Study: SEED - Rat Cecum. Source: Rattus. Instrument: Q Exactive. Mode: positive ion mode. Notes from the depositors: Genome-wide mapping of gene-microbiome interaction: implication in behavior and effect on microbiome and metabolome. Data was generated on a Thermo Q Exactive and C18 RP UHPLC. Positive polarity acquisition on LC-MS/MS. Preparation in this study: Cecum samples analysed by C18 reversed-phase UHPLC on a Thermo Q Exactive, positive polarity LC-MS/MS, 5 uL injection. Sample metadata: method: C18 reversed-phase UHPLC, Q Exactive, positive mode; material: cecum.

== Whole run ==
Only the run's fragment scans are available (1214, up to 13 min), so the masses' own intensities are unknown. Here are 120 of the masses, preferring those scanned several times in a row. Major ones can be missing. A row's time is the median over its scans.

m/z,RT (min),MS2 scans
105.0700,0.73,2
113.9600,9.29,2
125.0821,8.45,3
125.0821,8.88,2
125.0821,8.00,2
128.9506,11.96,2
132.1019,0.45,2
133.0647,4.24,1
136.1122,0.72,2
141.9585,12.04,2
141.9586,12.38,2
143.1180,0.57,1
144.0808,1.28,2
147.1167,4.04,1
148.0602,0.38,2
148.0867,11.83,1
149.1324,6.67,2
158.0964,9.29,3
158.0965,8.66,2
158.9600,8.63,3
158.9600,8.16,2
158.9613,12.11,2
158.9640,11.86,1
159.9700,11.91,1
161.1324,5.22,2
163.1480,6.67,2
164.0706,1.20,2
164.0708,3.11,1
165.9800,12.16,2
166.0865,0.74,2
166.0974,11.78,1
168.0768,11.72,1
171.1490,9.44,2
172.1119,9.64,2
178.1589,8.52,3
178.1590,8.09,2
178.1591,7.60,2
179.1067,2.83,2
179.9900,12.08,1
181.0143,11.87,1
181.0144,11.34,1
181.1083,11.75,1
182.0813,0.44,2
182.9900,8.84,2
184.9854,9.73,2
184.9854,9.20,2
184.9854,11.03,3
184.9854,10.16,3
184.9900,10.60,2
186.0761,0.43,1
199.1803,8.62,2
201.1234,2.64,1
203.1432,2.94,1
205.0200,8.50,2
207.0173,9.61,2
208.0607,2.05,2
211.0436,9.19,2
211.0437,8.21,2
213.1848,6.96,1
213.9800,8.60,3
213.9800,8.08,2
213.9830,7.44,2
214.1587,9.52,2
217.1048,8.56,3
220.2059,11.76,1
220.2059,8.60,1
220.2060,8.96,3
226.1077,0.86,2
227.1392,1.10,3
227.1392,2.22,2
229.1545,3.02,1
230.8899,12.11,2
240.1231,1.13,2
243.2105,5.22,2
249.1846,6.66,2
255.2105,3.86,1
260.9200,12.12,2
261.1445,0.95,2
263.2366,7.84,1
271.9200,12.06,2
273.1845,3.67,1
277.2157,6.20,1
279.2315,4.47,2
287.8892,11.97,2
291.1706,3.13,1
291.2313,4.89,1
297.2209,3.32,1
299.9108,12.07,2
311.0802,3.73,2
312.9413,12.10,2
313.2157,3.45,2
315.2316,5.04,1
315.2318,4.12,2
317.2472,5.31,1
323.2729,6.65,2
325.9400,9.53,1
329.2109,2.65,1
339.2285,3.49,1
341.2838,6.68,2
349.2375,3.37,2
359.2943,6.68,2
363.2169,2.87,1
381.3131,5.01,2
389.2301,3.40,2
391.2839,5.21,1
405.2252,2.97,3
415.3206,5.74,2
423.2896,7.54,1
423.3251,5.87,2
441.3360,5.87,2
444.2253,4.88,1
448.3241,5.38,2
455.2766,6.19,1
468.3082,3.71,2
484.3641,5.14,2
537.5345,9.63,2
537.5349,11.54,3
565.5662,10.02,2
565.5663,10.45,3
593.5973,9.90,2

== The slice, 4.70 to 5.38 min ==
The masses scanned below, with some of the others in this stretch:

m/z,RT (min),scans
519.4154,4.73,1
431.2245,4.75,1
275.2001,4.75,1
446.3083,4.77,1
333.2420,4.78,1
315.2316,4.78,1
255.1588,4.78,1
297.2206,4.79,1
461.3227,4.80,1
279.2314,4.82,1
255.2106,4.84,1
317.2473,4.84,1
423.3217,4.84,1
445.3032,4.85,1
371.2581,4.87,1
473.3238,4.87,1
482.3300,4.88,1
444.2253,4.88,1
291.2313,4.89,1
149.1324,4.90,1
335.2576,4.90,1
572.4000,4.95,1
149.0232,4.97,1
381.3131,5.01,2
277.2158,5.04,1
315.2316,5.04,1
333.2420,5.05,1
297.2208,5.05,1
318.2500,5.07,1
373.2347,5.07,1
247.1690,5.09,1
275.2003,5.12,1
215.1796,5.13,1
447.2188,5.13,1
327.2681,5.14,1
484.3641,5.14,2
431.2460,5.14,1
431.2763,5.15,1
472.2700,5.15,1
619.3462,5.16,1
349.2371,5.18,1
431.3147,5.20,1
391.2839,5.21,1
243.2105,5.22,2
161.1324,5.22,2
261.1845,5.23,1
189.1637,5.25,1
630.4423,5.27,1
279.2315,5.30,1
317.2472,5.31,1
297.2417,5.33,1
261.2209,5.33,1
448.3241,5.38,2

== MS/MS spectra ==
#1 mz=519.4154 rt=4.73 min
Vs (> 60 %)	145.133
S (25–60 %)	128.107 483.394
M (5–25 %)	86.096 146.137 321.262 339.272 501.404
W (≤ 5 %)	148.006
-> Ion C31H55N2O4+, likely [M+H]+ of C31H54N2O4; structure open. Likely class: Steroids and steroid derivatives.
Candidates for C31H54N2O4 [M+H]+, with the chance of each:
CC(=O)NCCCCCNC(=O)CCC(C)C1CCC2C3CCC4CC(O)CCC4(C)C3CC(O)C12C (in silico), p=0.20
CC(=O)NCCCCCNC(=O)CCC(C)C1CCC2C3CC(O)C4CC(O)CCC4(C)C3CCC12C (in silico), p=0.04
not listed, p=0.76
Peak assignments:
501.404 C31H53N2O3+ (H2O lost)
483.394 C31H51N2O2+ (2 H2O lost)
145.133 C7H17N2O+
128.107 C7H14NO+
86.096 C5H12N+

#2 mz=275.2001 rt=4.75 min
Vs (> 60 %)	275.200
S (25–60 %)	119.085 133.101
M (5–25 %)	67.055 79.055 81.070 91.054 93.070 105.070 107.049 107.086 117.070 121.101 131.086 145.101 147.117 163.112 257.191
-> Composition C18H27O2+; not identified further. Likely class: Fatty Acyls.
Peak assignments:
275.200 precursor
257.191 C18H25O+ (H2O lost)
163.112 C11H15O+ (C7H12O lost)
147.117 C11H15+ (C7H12O2 lost)
145.101 C11H13+ (C7H14O2 lost)
133.101 C10H13+ (C8H14O2 lost)
131.086 C10H11+ (C8H16O2 lost)
121.101 C9H13+ (C9H14O2 lost)
119.085 C9H11+ (C9H16O2 lost)
117.070 C9H9+ (C9H18O2 lost)
107.086 C8H11+ (C10H16O2 lost)
107.049 C7H7O+ (C11H20O lost)
105.070 C8H9+ (C10H18O2 lost)
93.070 C7H9+ (C11H18O2 lost)
91.054 C7H7+ (C11H20O2 lost)
81.070 C6H9+ (C12H18O2 lost)
79.055 C6H7+ (C12H20O2 lost)
67.055 C5H7+

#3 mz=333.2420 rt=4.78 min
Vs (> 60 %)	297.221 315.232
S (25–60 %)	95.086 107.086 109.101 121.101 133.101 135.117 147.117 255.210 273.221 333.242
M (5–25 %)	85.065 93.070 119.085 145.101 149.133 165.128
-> Ion C21H33O3+, likely [M+H]+ of C21H32O3; structure open.
Candidates for C21H32O3 [M+H]+, with the chance of each:
Alfaxalone, CC(=O)C1CCC2C3CCC4CC(O)CCC4(C)C3C(=O)CC12C, p=0.24
CC(=O)C1CCC2C3CCC4CCC(O)CC4(C)C3C(=O)CC12C, p=0.06
CC(=O)C1CCC2C3CCC4CCCC(O)C4(C)C3C(=O)CC12C, p=0.05
CC(=O)C1CCC2C3CCC4CC(O)C(=O)CC4(C)C3CCC12C, p=0.05
CC(=O)C1CCC2(C)C(CCC3C4CCC(=O)OC4(C)CCC32)C1 (in silico), p=0.03
not listed, p=0.57
Peak assignments:
333.242 precursor
315.232 C21H31O2+ (H2O lost)
297.221 C21H29O+ (2 H2O lost)
273.221 C19H29O+ (C2H4O2 lost)
255.210 C19H27+ (C2H6O3 lost)
165.128 C11H17O+ (C10H16O2 lost)
149.133 C11H17+ (C10H16O3 lost)
147.117 C11H15+ (C10H18O3 lost)
145.101 C11H13+ (C10H20O3 lost)
135.117 C10H15+ (C11H18O3 lost)
133.101 C10H13+
121.101 C9H13+
119.085 C9H11+
109.101 C8H13+
107.086 C8H11+
95.086 C7H11+
93.070 C7H9+
85.065 C5H9O+

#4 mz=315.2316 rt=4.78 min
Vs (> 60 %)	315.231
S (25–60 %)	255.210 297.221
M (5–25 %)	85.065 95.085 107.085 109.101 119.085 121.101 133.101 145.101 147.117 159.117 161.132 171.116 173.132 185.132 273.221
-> Appears at about the same time as scan 3, and together they fit one molecule, C21H32O3, as [M+H]+ there and [M+H-H2O]+ here. That would make the ion C21H31O2+.
Peak assignments:
315.231 precursor
297.221 C21H29O+ (H2O lost)
273.221 C19H29O+ (C2H2O lost)
255.210 C19H27+ (C2H4O2 lost)
185.132 C14H17+ (C7H14O2 lost)
173.132 C13H17+ (C8H14O2 lost)
171.116 C13H15+ (C8H16O2 lost)
161.132 C12H17+ (C9H14O2 lost)
159.117 C12H15+ (C9H16O2 lost)
147.117 C11H15+ (C10H16O2 lost)
145.101 C11H13+ (C10H18O2 lost)
133.101 C10H13+ (C11H18O2 lost)
121.101 C9H13+ (C12H18O2 lost)
119.085 C9H11+ (C12H20O2 lost)
109.101 C8H13+
107.085 C8H11+
95.085 C7H11+
85.065 C5H9O+

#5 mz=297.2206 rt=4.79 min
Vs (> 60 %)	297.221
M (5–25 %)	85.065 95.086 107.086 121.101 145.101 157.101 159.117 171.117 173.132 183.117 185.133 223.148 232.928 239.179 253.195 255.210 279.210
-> Appears at about the same time as scan 3, and the two masses fit one molecule, C21H32O3, as [M+H]+ there and [M+H-2H2O]+ here. That would make the ion C21H29O+.
Peak assignments:
297.221 precursor
279.210 C21H27+ (H2O lost)
255.210 C19H27+ (C2H2O lost)
253.195 C19H25+ (C2H4O lost)
239.179 C18H23+ (C3H6O lost)
223.148 C17H19+ (C4H10O lost)
185.133 C14H17+ (C7H12O lost)
183.117 C14H15+ (C7H14O lost)
173.132 C13H17+ (C8H12O lost)
171.117 C13H15+ (C8H14O lost)
159.117 C12H15+ (C9H14O lost)
157.101 C12H13+ (C9H16O lost)
145.101 C11H13+ (C10H16O lost)
121.101 C9H13+ (C12H16O lost)
107.086 C8H11+ (C13H18O lost)
95.086 C7H11+
85.065 C5H9O+

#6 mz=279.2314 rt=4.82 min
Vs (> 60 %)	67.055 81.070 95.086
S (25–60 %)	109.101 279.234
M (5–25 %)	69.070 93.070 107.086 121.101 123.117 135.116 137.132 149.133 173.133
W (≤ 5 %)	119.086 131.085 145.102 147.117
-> Composition C18H31O2+; not identified further. Likely class: Fatty Acyls.
Peak assignments:
279.234 precursor
149.133 C11H17+ (C7H14O2 lost)
147.117 C11H15+ (C7H16O2 lost)
145.102 C11H13+
137.132 C10H17+ (C8H14O2 lost)
135.116 C10H15+ (C8H16O2 lost)
131.085 C10H11+
123.117 C9H15+ (C9H16O2 lost)
121.101 C9H13+ (C9H18O2 lost)
119.086 C9H11+ (C9H20O2 lost)
109.101 C8H13+ (C10H18O2 lost)
107.086 C8H11+ (C10H20O2 lost)
95.086 C7H11+ (C11H20O2 lost)
93.070 C7H9+ (C11H22O2 lost)
81.070 C6H9+ (C12H22O2 lost)
69.070 C5H9+
67.055 C5H7+

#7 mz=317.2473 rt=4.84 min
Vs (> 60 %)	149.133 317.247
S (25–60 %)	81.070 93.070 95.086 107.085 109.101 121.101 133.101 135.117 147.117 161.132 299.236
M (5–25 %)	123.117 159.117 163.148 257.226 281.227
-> Composition C21H33O2+; not identified further.
Peak assignments:
317.247 precursor
299.236 C21H31O+ (H2O lost)
281.227 C21H29+ (2 H2O lost)
257.226 C19H29+ (C2H4O2 lost)
163.148 C12H19+ (C9H14O2 lost)
161.132 C12H17+ (C9H16O2 lost)
159.117 C12H15+ (C9H18O2 lost)
149.133 C11H17+ (C10H16O2 lost)
147.117 C11H15+ (C10H18O2 lost)
135.117 C10H15+ (C11H18O2 lost)
133.101 C10H13+ (C11H20O2 lost)
123.117 C9H15+ (C12H18O2 lost)
121.101 C9H13+ (C12H20O2 lost)
109.101 C8H13+
107.085 C8H11+
95.086 C7H11+
93.070 C7H9+
81.070 C6H9+

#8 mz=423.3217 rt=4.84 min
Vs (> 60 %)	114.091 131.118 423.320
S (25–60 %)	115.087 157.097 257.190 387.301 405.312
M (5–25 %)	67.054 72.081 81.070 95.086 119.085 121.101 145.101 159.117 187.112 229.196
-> Ion C24H43N2O4+, likely [M+H]+ of C24H42N2O4; structure open.
Peak assignments:
423.320 precursor
405.312 C24H41N2O3+ (H2O lost)
387.301 C24H39N2O2+ (2 H2O lost)
229.196 C17H25+ (C7H18N2O4 lost)
187.112 C13H15O+
159.117 C12H15+
157.097 C7H13N2O2+
145.101 C11H13+
131.118 C6H15N2O+
121.101 C9H13+
119.085 C9H11+
115.087 C5H11N2O+
114.091 C6H12NO+
95.086 C7H11+
81.070 C6H9+
72.081 C4H10N+
67.054 C5H7+

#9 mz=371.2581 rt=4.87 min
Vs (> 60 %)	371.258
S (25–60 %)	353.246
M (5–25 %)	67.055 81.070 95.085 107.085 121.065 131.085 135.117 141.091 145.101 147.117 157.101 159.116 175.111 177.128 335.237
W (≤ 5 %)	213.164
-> Composition C24H35O3+; not identified further.
Candidates for C24H34O3 [M+H]+, with the chance of each:
CC(CCC(=O)O)C1CCC2C3C(=O)C=C4C=CCCC4(C)C3CCC12C (in silico), p=0.05
3-Oxo-5beta-chola-7,9(11)-dien-24-oic Acid, CC(CCC(=O)O)C1CCC2C3=CCC4CC(=O)CCC4(C)C3=CCC21C, p=0.05
not listed, p=0.90
Peak assignments:
371.258 precursor
353.246 C24H33O2+ (H2O lost)
335.237 C24H31O+ (2 H2O lost)
213.164 C16H21+ (C8H14O3 lost)
177.128 C12H17O+ (C12H18O2 lost)
175.111 C12H15O+ (C12H20O2 lost)
159.116 C12H15+
157.101 C12H13+
147.117 C11H15+
145.101 C11H13+
141.091 C8H13O2+
135.117 C10H15+
131.085 C10H11+
121.065 C8H9O+
107.085 C8H11+
95.085 C7H11+
81.070 C6H9+
67.055 C5H7+

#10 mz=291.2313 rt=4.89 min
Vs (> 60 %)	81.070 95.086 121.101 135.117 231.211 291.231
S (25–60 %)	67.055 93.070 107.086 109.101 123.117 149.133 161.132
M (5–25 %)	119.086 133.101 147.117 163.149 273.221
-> Composition C19H31O2+; not identified further.
Peak assignments:
291.231 precursor
273.221 C19H29O+ (H2O lost)
231.211 C17H27+ (C2H4O2 lost)
163.149 C12H19+ (C7H12O2 lost)
161.132 C12H17+ (C7H14O2 lost)
149.133 C11H17+ (C8H14O2 lost)
147.117 C11H15+ (C8H16O2 lost)
135.117 C10H15+ (C9H16O2 lost)
133.101 C10H13+ (C9H18O2 lost)
123.117 C9H15+ (C10H16O2 lost)
121.101 C9H13+ (C10H18O2 lost)
119.086 C9H11+ (C10H20O2 lost)
109.101 C8H13+ (C11H18O2 lost)
107.086 C8H11+ (C11H20O2 lost)
95.086 C7H11+ (C12H20O2 lost)
93.070 C7H9+ (C12H22O2 lost)
81.070 C6H9+
67.055 C5H7+

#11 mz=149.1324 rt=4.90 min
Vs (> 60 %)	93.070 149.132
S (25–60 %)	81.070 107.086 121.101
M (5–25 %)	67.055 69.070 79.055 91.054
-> Composition C11H17+; not identified further.
Peak assignments:
149.132 precursor
121.101 C9H13+ (C2H4 lost)
107.086 C8H11+ (C3H6 lost)
93.070 C7H9+ (C4H8 lost)
91.054 C7H7+ (C4H10 lost)
81.070 C6H9+ (C5H8 lost)
79.055 C6H7+ (C5H10 lost)
69.070 C5H9+ (C6H8 lost)
67.055 C5H7+ (C6H10 lost)

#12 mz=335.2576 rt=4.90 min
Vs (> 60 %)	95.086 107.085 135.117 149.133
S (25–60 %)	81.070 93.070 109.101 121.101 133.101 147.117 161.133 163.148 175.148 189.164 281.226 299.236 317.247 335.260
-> Composition C21H35O3+; not identified further.
Peak assignments:
335.260 precursor
317.247 C21H33O2+ (H2O lost)
299.236 C21H31O+ (2 H2O lost)
281.226 C21H29+ (3 H2O lost)
189.164 C14H21+ (C7H14O3 lost)
175.148 C13H19+ (C8H16O3 lost)
163.148 C12H19+ (C9H16O3 lost)
161.133 C12H17+ (C9H18O3 lost)
149.133 C11H17+ (C10H18O3 lost)
147.117 C11H15+ (C10H20O3 lost)
135.117 C10H15+
133.101 C10H13+
121.101 C9H13+
109.101 C8H13+
107.085 C8H11+
95.086 C7H11+
93.070 C7H9+
81.070 C6H9+

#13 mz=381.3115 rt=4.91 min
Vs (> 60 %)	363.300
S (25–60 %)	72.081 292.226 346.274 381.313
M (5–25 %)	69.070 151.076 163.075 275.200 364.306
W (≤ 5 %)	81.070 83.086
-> Ion C22H41N2O3+, likely [M+H]+ of C22H40N2O3; structure open.
Peak assignments:
381.313 precursor
363.300 C22H39N2O2+ (H2O lost)
346.274 C22H36NO2+ (H2O + NH3 lost)
163.075 C10H11O2+
151.076 C9H11O2+
83.086 C6H11+
81.070 C6H9+
72.081 C4H10N+
69.070 C5H9+

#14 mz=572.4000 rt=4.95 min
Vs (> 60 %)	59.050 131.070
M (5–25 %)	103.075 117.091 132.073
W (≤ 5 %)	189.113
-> Ion C27H58NO11+, likely [M+NH4]+ of C27H54O11; structure open.
Candidates for C27H54O11 [M+NH4]+, with the chance of each:
CC(O)COC(C)COC(C)COC(C)COC(C)COC(C)COC(C)COC(C)COC(C)C(=O)O (in silico), p=0.10
CC(O)COC(C)COC(C)COC(C)C(=O)OC(C)COC(C)COC(C)COC(C)COC(C)CO, p=0.08
CC(O)COC(C)COC(C)COC(C)COC(C)COC(C)COC(C)COC(C)COCCC(=O)O, p=0.07
not listed, p=0.75
Peak assignments:
189.113 C9H17O4+
131.070 C6H11O3+
117.091 C6H13O2+
103.075 C5H11O2+
59.050 C3H7O+

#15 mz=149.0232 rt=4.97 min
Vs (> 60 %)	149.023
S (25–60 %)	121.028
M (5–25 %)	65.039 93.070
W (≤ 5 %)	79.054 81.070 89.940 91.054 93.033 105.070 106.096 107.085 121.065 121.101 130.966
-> Composition C8H5O3+; not identified further.
Peak assignments:
149.023 precursor
121.028 C7H5O2+ (CO lost)
93.033 C6H5O+ (C2O2 lost)
65.039 C5H5+ (C3O3 lost)

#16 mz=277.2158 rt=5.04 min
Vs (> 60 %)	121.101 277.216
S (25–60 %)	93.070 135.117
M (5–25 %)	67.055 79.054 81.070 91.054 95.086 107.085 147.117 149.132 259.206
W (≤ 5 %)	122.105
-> Composition C18H29O2+; not identified further. Likely class: Fatty Acyls.
Peak assignments:
277.216 precursor
259.206 C18H27O+ (H2O lost)
149.132 C11H17+ (C7H12O2 lost)
147.117 C11H15+ (C7H14O2 lost)
135.117 C10H15+ (C8H14O2 lost)
121.101 C9H13+ (C9H16O2 lost)
107.085 C8H11+ (C10H18O2 lost)
95.086 C7H11+ (C11H18O2 lost)
93.070 C7H9+ (C11H20O2 lost)
91.054 C7H7+ (C11H22O2 lost)
81.070 C6H9+ (C12H20O2 lost)
79.054 C6H7+ (C12H22O2 lost)
67.055 C5H7+

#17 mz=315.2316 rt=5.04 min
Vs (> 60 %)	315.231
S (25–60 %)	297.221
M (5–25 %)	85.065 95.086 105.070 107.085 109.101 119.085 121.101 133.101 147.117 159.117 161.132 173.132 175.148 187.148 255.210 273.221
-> Composition C21H31O2+; not identified further. Likely class: Steroids and steroid derivatives.
Peak assignments:
315.231 precursor
297.221 C21H29O+ (H2O lost)
273.221 C19H29O+ (C2H2O lost)
255.210 C19H27+ (C2H4O2 lost)
187.148 C14H19+ (C7H12O2 lost)
175.148 C13H19+ (C8H12O2 lost)
173.132 C13H17+ (C8H14O2 lost)
161.132 C12H17+ (C9H14O2 lost)
159.117 C12H15+ (C9H16O2 lost)
147.117 C11H15+ (C10H16O2 lost)
133.101 C10H13+ (C11H18O2 lost)
121.101 C9H13+ (C12H18O2 lost)
119.085 C9H11+ (C12H20O2 lost)
109.101 C8H13+
107.085 C8H11+
105.070 C8H9+
95.086 C7H11+
85.065 C5H9O+

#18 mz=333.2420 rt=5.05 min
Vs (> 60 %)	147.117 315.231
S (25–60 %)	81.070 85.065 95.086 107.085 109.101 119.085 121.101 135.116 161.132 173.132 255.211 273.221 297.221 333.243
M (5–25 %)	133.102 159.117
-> Ion C21H33O3+, likely [M+H]+ of C21H32O3; structure open.
Candidates for C21H32O3 [M+H]+, with the chance of each:
Alfaxalone, CC(=O)C1CCC2C3CCC4CC(O)CCC4(C)C3C(=O)CC12C, p=0.24
CC(=O)C1CCC2C3CCC4CCC(O)CC4(C)C3C(=O)CC12C, p=0.06
CC(=O)C1CCC2C3CCC4CCCC(O)C4(C)C3C(=O)CC12C, p=0.05
CC(=O)C1CCC2C3CCC4CC(O)C(=O)CC4(C)C3CCC12C, p=0.05
CC(=O)C1CCC2(C)C(CCC3C4CCC(=O)OC4(C)CCC32)C1 (in silico), p=0.03
not listed, p=0.57
Peak assignments:
333.243 precursor
315.231 C21H31O2+ (H2O lost)
297.221 C21H29O+ (2 H2O lost)
273.221 C19H29O+ (C2H4O2 lost)
255.211 C19H27+ (C2H6O3 lost)
173.132 C13H17+ (C8H16O3 lost)
161.132 C12H17+ (C9H16O3 lost)
159.117 C12H15+ (C9H18O3 lost)
147.117 C11H15+ (C10H18O3 lost)
135.116 C10H15+ (C11H18O3 lost)
133.102 C10H13+
121.101 C9H13+
119.085 C9H11+
109.101 C8H13+
107.085 C8H11+
95.086 C7H11+
85.065 C5H9O+
81.070 C6H9+

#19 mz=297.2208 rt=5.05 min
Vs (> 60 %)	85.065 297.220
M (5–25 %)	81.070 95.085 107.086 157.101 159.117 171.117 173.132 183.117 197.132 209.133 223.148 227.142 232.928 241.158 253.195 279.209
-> Elutes with scan 18, and the two masses fit one molecule, C21H32O3, as [M+H]+ there and [M+H-2H2O]+ here. That would make the ion C21H29O+.
Peak assignments:
297.220 precursor
253.195 C19H25+ (C2H4O lost)
241.158 C17H21O+ (C4H8 lost)
227.142 C16H19O+ (C5H10 lost)
223.148 C17H19+ (C4H10O lost)
209.133 C16H17+ (C5H12O lost)
197.132 C15H17+ (C6H12O lost)
183.117 C14H15+ (C7H14O lost)
173.132 C13H17+ (C8H12O lost)
171.117 C13H15+ (C8H14O lost)
159.117 C12H15+ (C9H14O lost)
157.101 C12H13+ (C9H16O lost)
107.086 C8H11+ (C13H18O lost)
95.085 C7H11+
85.065 C5H9O+
81.070 C6H9+

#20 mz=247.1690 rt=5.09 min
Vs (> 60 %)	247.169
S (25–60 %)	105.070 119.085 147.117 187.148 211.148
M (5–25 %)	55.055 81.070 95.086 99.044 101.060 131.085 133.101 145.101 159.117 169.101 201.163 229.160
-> Composition C16H23O2+; not identified further.
Peak assignments:
247.169 precursor
211.148 C16H19+ (2 H2O lost)
201.163 C15H21+ (CH2O2 lost)
187.148 C14H19+ (C2H4O2 lost)
169.101 C13H13+
159.117 C12H15+ (C4H8O2 lost)
147.117 C11H15+ (C5H8O2 lost)
145.101 C11H13+ (C5H10O2 lost)
133.101 C10H13+ (C6H10O2 lost)
131.085 C10H11+ (C6H12O2 lost)
119.085 C9H11+ (C7H12O2 lost)
105.070 C8H9+ (C8H14O2 lost)
101.060 C5H9O2+ (C11H14 lost)
99.044 C5H7O2+ (C11H16 lost)
95.086 C7H11+ (C9H12O2 lost)
81.070 C6H9+ (C10H14O2 lost)
55.055 C4H7+ (C12H16O2 lost)

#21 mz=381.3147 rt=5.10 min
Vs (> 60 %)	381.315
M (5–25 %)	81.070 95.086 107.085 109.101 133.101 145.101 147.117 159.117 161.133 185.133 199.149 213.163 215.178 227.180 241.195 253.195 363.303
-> Composition C27H41O+; not identified further. Likely class: Steroids and steroid derivatives.
Candidates for C27H44O3 [M+H-2H2O]+, with the chance of each:
CC(C)C(=O)CCC(C)C1CC(O)C2C3CC=C4CC(O)CCC4(C)C3CCC12C, p=0.10
Secalciferol, C=C1CCC(O)CC1=CC=C1CCCC2(C)C1CCC2C(C)CCC(O)C(C)(C)O, p=0.04
CC(C)C(=O)CCC(C)C1C(O)CC2C3CC=C4CC(O)CCC4(C)C3CCC21C, p=0.03
not listed, p=0.83
Peak assignments:
381.315 precursor
363.303 C27H39+ (H2O lost)
253.195 C19H25+ (C8H16O lost)
241.195 C18H25+ (C9H16O lost)
227.180 C17H23+ (C10H18O lost)
213.163 C16H21+ (C11H20O lost)
199.149 C15H19+ (C12H22O lost)
185.133 C14H17+ (C13H24O lost)
161.133 C12H17+
159.117 C12H15+
147.117 C11H15+
145.101 C11H13+
133.101 C10H13+
109.101 C8H13+
107.085 C8H11+
95.086 C7H11+
81.070 C6H9+

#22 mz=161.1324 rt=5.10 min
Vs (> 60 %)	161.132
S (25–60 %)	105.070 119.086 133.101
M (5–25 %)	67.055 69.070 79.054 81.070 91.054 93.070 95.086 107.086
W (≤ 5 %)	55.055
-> Composition C12H17+; not identified further.
Peak assignments:
161.132 precursor
133.101 C10H13+ (C2H4 lost)
119.086 C9H11+ (C3H6 lost)
107.086 C8H11+ (C4H6 lost)
105.070 C8H9+ (C4H8 lost)
95.086 C7H11+ (C5H6 lost)
93.070 C7H9+ (C5H8 lost)
91.054 C7H7+ (C5H10 lost)
81.070 C6H9+ (C6H8 lost)
79.054 C6H7+ (C6H10 lost)
69.070 C5H9+ (C7H8 lost)
67.055 C5H7+ (C7H10 lost)
55.055 C4H7+ (C8H10 lost)

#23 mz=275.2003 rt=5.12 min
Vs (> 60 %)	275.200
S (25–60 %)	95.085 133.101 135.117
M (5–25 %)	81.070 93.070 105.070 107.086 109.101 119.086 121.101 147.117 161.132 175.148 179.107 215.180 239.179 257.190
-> Composition C18H27O2+; not identified further.
Peak assignments:
275.200 precursor
257.190 C18H25O+ (H2O lost)
239.179 C18H23+ (2 H2O lost)
215.180 C16H23+ (C2H4O2 lost)
179.107 C11H15O2+ (C7H12 lost)
175.148 C13H19+ (C5H8O2 lost)
161.132 C12H17+ (C6H10O2 lost)
147.117 C11H15+ (C7H12O2 lost)
135.117 C10H15+ (C8H12O2 lost)
133.101 C10H13+ (C8H14O2 lost)
121.101 C9H13+ (C9H14O2 lost)
119.086 C9H11+ (C9H16O2 lost)
109.101 C8H13+ (C10H14O2 lost)
107.086 C8H11+ (C10H16O2 lost)
105.070 C8H9+ (C10H18O2 lost)
95.085 C7H11+ (C11H16O2 lost)
93.070 C7H9+ (C11H18O2 lost)
81.070 C6H9+ (C12H18O2 lost)

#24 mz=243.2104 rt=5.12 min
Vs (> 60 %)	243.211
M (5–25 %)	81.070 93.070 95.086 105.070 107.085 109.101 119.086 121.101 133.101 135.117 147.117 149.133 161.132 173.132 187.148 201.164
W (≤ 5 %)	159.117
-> Composition C18H27+; not identified further.
Peak assignments:
243.211 precursor
201.164 C15H21+ (C3H6 lost)
187.148 C14H19+ (C4H8 lost)
173.132 C13H17+ (C5H10 lost)
161.132 C12H17+ (C6H10 lost)
159.117 C12H15+ (C6H12 lost)
149.133 C11H17+ (C7H10 lost)
147.117 C11H15+ (C7H12 lost)
135.117 C10H15+ (C8H12 lost)
133.101 C10H13+ (C8H14 lost)
121.101 C9H13+ (C9H14 lost)
119.086 C9H11+ (C9H16 lost)
109.101 C8H13+ (C10H14 lost)
107.085 C8H11+ (C10H16 lost)
105.070 C8H9+ (C10H18 lost)
95.086 C7H11+ (C11H16 lost)
93.070 C7H9+ (C11H18 lost)
81.070 C6H9+ (C12H18 lost)

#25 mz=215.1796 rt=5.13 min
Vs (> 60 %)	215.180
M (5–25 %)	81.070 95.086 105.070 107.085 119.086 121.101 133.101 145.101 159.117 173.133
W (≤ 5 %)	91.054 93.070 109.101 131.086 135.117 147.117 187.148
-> Composition C16H23+; not identified further.
Peak assignments:
215.180 precursor
187.148 C14H19+ (C2H4 lost)
173.133 C13H17+ (C3H6 lost)
159.117 C12H15+ (C4H8 lost)
147.117 C11H15+ (C5H8 lost)
145.101 C11H13+ (C5H10 lost)
135.117 C10H15+ (C6H8 lost)
133.101 C10H13+ (C6H10 lost)
131.086 C10H11+ (C6H12 lost)
121.101 C9H13+ (C7H10 lost)
119.086 C9H11+ (C7H12 lost)
109.101 C8H13+ (C8H10 lost)
107.085 C8H11+ (C8H12 lost)
105.070 C8H9+ (C8H14 lost)
95.086 C7H11+ (C9H12 lost)
93.070 C7H9+ (C9H14 lost)
91.054 C7H7+ (C9H16 lost)
81.070 C6H9+ (C10H14 lost)

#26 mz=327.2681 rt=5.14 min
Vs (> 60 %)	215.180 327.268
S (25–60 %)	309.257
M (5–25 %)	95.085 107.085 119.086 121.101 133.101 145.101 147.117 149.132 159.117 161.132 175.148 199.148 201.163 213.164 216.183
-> Composition C23H35O+; not identified further. Likely class: Steroids and steroid derivatives.
Candidates for C23H34O [M+H]+, with the chance of each:
C=C1C=CCC23CCC4C(CCC5CC(O)CCC54C)C2CCC13, p=0.07
C#CC(C)C1CCC2C3CC=C4CC(O)CCC4(C)C3CCC12C, p=0.06
CC1CC(O)CC2CCC3=C4CCC5CCCCC5C4=CCC3C12, p=0.03
not listed, p=0.84
Peak assignments:
327.268 precursor
309.257 C23H33+ (H2O lost)
215.180 C16H23+ (C7H12O lost)
213.164 C16H21+ (C7H14O lost)
201.163 C15H21+ (C8H14O lost)
199.148 C15H19+ (C8H16O lost)
175.148 C13H19+ (C10H16O lost)
161.132 C12H17+ (C11H18O lost)
159.117 C12H15+ (C11H20O lost)
149.132 C11H17+ (C12H18O lost)
147.117 C11H15+ (C12H20O lost)
145.101 C11H13+ (C12H22O lost)
133.101 C10H13+ (C13H22O lost)
121.101 C9H13+
119.086 C9H11+
107.085 C8H11+
95.085 C7H11+

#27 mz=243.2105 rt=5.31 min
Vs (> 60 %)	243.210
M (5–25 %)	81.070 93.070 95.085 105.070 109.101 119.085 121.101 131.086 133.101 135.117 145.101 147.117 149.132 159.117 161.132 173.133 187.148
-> Composition C18H27+; not identified further.
Peak assignments:
243.210 precursor
187.148 C14H19+ (C4H8 lost)
173.133 C13H17+ (C5H10 lost)
161.132 C12H17+ (C6H10 lost)
159.117 C12H15+ (C6H12 lost)
149.132 C11H17+ (C7H10 lost)
147.117 C11H15+ (C7H12 lost)
145.101 C11H13+ (C7H14 lost)
135.117 C10H15+ (C8H12 lost)
133.101 C10H13+ (C8H14 lost)
131.086 C10H11+ (C8H16 lost)
121.101 C9H13+ (C9H14 lost)
119.085 C9H11+ (C9H16 lost)
109.101 C8H13+ (C10H14 lost)
105.070 C8H9+ (C10H18 lost)
95.085 C7H11+ (C11H16 lost)
93.070 C7H9+ (C11H18 lost)
81.070 C6H9+ (C12H18 lost)

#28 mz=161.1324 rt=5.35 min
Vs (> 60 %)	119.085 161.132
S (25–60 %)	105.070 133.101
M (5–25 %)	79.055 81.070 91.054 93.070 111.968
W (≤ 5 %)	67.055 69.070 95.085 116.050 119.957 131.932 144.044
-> Composition C12H17+; not identified further.
Peak assignments:
161.132 precursor
133.101 C10H13+ (C2H4 lost)
119.085 C9H11+ (C3H6 lost)
105.070 C8H9+ (C4H8 lost)
95.085 C7H11+ (C5H6 lost)
93.070 C7H9+ (C5H8 lost)
91.054 C7H7+ (C5H10 lost)
81.070 C6H9+ (C6H8 lost)
79.055 C6H7+ (C6H10 lost)
69.070 C5H9+ (C7H8 lost)
67.055 C5H7+ (C7H10 lost)

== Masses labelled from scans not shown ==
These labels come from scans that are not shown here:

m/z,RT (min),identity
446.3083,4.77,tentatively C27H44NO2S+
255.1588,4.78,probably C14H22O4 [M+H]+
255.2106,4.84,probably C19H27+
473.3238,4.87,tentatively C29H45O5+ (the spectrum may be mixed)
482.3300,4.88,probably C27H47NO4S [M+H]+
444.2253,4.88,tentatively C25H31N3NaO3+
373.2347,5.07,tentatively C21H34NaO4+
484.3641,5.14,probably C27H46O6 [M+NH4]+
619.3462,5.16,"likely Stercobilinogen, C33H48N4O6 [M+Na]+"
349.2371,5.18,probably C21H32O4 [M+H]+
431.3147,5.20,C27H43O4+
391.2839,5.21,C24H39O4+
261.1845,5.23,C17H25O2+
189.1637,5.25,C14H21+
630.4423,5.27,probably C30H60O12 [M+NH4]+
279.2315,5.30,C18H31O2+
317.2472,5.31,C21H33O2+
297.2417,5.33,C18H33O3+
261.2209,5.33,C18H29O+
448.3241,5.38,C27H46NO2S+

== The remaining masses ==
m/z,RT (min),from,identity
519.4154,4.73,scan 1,probably C31H54N2O4 [M+H]+
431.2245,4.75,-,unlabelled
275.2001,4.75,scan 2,C18H27O2+
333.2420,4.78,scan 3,probably C21H32O3 [M+H]+
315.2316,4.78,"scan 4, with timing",probably [M+H-H2O]+ of the molecule that gives 333.2420 (C21H32O3)
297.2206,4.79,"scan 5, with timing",probably [M+H-2H2O]+ of the molecule that gives 333.2420 (C21H32O3)
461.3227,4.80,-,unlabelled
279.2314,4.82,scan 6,C18H31O2+
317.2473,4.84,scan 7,C21H33O2+
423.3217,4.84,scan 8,probably C24H42N2O4 [M+H]+
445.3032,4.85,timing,probably [M+Na]+ of the molecule that gives 423.3217 (C24H42N2O4)
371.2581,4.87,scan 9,C24H35O3+
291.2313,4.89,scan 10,C19H31O2+
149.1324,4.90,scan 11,C11H17+
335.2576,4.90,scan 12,C21H35O3+
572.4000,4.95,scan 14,probably C27H54O11 [M+NH4]+
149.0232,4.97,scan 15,C8H5O3+
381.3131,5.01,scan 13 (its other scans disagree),probably C22H40N2O3 [M+H]+
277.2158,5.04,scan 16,C18H29O2+
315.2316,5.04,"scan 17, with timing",probably [M+H-H2O]+ of the molecule that gives 333.2420 (C21H32O3)
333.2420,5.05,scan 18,probably C21H32O3 [M+H]+
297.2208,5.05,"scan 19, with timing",probably [M+H-2H2O]+ of the molecule that gives 333.2420 (C21H32O3)
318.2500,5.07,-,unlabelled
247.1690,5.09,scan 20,C16H23O2+
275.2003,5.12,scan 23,C18H27O2+
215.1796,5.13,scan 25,C16H23+
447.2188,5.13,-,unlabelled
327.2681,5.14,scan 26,C23H35O+
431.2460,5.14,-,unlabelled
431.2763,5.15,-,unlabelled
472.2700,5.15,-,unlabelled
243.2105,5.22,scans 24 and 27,C18H27+
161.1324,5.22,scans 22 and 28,C12H17+

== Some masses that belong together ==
- At 4.78 min, 3 masses probably come from one molecule, C21H32O3: 333.2420 [M+H]+, 315.2316 [M+H-H2O]+ and 297.2206 [M+H-2H2O]+.
- At 4.84 min, 2 masses probably come from one molecule, C24H42N2O4: 423.3217 [M+H]+ and 445.3032 [M+Na]+.
- At 5.05 min, 3 masses probably come from one molecule, C21H32O3: 333.2420 [M+H]+, 315.2316 [M+H-H2O]+ and 297.2208 [M+H-2H2O]+.